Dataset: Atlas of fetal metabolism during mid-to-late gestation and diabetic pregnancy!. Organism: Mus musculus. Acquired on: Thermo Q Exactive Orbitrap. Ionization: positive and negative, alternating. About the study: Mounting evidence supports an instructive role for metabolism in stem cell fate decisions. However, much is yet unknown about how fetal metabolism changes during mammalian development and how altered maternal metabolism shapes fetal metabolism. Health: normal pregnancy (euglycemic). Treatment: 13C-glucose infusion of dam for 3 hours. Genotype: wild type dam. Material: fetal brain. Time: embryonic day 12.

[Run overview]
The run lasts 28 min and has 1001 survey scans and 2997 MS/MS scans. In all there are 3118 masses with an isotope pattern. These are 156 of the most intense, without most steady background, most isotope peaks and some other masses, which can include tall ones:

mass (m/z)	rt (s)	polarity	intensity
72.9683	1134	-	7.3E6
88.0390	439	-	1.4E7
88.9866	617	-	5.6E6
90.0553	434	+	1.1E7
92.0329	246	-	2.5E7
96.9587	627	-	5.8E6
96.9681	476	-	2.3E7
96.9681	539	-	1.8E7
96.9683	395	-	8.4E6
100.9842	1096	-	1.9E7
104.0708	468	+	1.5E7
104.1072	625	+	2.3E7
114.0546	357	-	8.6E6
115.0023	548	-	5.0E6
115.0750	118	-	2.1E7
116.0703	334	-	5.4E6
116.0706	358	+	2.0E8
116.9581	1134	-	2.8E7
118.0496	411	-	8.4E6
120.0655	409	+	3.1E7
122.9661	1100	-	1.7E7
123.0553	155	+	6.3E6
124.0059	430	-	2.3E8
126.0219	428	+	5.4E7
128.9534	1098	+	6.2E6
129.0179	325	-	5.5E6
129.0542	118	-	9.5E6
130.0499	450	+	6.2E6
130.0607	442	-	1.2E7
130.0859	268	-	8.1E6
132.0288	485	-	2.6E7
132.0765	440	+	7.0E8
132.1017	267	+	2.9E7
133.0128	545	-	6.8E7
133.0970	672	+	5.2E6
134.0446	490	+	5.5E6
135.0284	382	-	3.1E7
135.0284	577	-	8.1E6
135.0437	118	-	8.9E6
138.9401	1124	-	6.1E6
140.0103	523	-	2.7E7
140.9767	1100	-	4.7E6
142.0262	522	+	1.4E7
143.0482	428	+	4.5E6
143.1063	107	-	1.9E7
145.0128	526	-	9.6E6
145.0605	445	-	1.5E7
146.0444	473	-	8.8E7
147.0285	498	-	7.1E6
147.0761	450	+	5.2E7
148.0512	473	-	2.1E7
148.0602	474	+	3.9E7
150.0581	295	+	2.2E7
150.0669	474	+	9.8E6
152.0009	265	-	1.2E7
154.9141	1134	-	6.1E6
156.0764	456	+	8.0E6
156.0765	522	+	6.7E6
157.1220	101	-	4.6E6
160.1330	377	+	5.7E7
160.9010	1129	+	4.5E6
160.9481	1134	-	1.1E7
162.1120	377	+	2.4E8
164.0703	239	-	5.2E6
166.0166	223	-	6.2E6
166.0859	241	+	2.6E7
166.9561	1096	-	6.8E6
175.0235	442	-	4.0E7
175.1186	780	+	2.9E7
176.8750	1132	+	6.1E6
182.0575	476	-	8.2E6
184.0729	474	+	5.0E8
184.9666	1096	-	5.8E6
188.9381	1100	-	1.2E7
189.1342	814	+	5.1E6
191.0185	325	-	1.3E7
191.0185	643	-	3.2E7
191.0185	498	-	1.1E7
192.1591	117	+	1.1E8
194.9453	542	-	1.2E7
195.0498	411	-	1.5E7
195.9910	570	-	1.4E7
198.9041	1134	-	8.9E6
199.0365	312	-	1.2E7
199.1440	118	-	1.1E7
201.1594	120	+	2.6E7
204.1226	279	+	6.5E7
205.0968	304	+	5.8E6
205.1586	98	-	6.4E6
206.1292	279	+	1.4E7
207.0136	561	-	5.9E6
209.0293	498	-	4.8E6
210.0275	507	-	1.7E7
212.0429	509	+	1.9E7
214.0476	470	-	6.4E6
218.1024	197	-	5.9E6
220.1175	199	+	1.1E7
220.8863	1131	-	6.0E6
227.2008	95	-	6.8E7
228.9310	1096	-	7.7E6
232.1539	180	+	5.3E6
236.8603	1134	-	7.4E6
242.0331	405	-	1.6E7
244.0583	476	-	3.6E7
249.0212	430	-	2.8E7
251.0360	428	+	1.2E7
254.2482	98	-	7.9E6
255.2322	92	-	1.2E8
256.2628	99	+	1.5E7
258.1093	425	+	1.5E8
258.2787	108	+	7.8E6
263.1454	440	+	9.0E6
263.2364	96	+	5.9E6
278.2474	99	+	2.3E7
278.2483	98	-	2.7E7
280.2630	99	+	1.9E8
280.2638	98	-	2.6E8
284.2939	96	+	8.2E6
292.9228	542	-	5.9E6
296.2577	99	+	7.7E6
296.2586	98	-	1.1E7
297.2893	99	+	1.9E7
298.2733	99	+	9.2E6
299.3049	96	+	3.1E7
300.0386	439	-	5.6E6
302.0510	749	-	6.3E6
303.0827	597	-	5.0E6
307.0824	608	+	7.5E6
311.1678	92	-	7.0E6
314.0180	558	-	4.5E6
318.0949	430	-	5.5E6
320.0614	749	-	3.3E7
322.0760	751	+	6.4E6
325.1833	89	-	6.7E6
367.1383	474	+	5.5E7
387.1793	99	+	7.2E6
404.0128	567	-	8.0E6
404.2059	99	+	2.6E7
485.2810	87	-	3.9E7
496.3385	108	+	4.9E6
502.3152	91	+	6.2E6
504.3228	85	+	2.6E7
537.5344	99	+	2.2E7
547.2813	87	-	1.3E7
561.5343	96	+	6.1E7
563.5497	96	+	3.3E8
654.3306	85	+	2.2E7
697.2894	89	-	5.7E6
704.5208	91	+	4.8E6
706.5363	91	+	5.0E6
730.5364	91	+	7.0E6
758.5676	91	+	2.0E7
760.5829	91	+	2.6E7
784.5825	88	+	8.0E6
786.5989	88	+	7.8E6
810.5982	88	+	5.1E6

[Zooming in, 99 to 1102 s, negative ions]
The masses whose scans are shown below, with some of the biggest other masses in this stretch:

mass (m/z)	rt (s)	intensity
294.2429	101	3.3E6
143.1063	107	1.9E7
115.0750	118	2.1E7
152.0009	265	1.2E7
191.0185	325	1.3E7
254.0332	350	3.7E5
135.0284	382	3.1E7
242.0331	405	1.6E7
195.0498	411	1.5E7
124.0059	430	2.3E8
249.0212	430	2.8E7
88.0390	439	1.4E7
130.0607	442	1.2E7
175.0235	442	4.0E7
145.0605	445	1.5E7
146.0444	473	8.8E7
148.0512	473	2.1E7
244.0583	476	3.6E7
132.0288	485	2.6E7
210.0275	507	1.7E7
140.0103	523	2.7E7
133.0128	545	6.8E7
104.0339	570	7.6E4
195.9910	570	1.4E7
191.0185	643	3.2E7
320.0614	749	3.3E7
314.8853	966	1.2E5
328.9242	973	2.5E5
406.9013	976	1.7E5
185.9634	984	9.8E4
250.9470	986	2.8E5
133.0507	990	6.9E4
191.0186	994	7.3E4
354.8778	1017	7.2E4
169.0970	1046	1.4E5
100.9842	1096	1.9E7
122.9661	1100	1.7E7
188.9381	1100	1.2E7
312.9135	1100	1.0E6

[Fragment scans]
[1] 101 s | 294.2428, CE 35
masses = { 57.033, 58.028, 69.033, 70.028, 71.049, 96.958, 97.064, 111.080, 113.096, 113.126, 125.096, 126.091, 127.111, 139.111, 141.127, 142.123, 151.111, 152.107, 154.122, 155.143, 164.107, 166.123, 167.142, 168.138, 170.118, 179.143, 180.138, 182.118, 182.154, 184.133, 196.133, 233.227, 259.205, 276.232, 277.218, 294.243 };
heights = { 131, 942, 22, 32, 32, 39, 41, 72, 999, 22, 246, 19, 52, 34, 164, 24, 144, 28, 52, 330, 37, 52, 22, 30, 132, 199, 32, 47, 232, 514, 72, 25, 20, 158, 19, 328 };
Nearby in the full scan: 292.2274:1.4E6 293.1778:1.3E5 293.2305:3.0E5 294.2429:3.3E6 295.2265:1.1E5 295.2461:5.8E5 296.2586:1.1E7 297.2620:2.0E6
Tentative composition C18H32NO2-.

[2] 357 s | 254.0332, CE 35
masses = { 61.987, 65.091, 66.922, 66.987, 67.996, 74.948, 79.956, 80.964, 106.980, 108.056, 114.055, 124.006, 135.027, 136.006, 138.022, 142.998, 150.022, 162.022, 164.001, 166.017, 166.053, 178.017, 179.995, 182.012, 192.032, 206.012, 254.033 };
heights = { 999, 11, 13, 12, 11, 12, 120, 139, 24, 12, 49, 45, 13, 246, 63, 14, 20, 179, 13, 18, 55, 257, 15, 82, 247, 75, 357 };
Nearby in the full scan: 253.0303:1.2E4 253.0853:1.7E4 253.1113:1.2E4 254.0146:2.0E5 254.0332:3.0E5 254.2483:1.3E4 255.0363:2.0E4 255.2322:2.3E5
Tentative composition C7H12NO7S-. This ion alone may not settle the call.

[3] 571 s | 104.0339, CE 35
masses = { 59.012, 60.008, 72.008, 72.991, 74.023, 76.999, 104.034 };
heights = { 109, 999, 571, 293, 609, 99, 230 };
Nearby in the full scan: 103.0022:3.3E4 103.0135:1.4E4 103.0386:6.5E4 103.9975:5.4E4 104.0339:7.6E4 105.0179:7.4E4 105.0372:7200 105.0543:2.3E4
Neutral losses: CH2O to 74.023, CH5N to 72.991, CH4O to 72.008, CH3NO to 59.012. No formula scored well. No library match.

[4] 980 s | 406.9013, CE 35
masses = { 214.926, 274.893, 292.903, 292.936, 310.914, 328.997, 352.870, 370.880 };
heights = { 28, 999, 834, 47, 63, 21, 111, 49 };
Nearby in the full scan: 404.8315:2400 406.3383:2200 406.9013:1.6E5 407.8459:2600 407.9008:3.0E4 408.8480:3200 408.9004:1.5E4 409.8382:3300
Likely inorganic or metal-containing ion.

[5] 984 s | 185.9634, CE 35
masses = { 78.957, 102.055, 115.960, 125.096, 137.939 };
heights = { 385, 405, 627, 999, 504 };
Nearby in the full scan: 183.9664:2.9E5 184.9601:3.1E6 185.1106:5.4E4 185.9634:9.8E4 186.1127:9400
Likely inorganic or metal-containing ion.

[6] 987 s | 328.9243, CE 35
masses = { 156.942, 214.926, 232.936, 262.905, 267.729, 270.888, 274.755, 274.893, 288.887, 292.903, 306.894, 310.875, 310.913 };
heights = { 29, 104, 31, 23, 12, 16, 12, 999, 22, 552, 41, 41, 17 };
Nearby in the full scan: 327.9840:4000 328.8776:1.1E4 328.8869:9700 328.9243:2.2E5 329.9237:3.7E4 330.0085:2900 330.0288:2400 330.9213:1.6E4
Likely inorganic or metal-containing ion.

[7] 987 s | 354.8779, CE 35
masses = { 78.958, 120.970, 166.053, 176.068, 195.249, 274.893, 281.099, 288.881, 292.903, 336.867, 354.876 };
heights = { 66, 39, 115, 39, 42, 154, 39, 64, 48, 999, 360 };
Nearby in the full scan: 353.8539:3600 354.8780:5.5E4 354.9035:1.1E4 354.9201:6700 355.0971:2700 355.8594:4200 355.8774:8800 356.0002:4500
Likely inorganic or metal-containing ion.

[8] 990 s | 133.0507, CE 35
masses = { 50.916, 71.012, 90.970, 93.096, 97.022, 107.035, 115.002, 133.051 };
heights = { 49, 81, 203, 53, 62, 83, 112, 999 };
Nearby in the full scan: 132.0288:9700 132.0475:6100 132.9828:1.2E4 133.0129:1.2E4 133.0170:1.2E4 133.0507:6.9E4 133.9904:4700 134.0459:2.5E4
Tentative composition C5H9O4-. A better scan would help confirm this.

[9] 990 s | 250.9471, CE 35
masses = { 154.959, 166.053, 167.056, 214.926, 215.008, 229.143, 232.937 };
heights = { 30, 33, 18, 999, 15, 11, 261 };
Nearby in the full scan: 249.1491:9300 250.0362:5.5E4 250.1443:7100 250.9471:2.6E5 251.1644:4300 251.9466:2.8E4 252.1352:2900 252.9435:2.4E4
Likely inorganic or metal-containing ion.

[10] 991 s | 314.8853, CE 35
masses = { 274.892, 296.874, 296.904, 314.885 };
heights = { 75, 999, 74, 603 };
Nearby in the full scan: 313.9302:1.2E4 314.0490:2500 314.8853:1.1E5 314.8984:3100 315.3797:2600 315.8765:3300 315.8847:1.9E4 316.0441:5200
Likely inorganic or metal-containing ion. A better scan would help confirm this.

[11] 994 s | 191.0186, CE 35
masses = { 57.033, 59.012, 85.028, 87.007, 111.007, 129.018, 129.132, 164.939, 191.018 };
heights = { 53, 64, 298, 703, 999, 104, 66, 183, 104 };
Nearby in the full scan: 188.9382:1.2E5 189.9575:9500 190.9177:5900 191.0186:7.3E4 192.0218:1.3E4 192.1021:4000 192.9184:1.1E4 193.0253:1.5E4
Tentative composition C6H7O7-. The call may need more than this one scan.

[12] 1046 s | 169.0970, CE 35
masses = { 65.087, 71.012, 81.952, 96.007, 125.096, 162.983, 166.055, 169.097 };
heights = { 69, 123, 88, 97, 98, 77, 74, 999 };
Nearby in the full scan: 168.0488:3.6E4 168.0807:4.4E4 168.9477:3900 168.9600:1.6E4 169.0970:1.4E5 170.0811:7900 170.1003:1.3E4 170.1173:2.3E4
Tentative composition C8H13N2O2-. The call may need more than this one scan.

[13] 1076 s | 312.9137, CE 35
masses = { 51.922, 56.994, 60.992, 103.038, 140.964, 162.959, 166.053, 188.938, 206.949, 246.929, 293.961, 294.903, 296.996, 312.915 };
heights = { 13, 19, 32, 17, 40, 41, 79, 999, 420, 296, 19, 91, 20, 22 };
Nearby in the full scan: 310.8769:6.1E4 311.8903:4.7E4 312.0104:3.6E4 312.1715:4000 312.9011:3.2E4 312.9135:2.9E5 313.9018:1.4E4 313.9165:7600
Likely inorganic or metal-containing ion.

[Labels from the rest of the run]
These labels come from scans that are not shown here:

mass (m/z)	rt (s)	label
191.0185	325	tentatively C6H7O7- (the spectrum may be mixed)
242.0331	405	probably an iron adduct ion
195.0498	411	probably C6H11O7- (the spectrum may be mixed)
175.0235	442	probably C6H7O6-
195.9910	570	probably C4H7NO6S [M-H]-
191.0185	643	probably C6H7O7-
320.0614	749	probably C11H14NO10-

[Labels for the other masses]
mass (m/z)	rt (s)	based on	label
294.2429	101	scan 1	tentatively C18H32NO2-
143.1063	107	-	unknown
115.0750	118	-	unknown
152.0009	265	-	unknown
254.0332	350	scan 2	tentatively C7H12NO7S-
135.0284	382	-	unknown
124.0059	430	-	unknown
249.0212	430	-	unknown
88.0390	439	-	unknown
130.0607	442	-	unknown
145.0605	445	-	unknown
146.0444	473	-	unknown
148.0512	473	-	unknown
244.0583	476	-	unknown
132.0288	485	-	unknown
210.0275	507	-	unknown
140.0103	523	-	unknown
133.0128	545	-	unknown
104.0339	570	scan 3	unknown
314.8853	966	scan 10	probably an inorganic or metal-containing ion
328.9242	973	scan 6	probably an inorganic or metal-containing ion
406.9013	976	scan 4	probably an inorganic or metal-containing ion
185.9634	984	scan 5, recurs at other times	probably an inorganic or metal-containing ion (perhaps background, or a peak's tail)
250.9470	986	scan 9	probably an inorganic or metal-containing ion
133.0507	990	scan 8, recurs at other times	tentatively C5H9O4- (perhaps background, or a peak's tail)
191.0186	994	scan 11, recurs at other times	tentatively C6H7O7- (perhaps background, or a peak's tail)
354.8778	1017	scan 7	probably an inorganic or metal-containing ion
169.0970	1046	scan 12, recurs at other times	tentatively C8H13N2O2- (perhaps background, or a peak's tail)
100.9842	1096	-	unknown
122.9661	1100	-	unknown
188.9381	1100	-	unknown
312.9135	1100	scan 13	probably an inorganic or metal-containing ion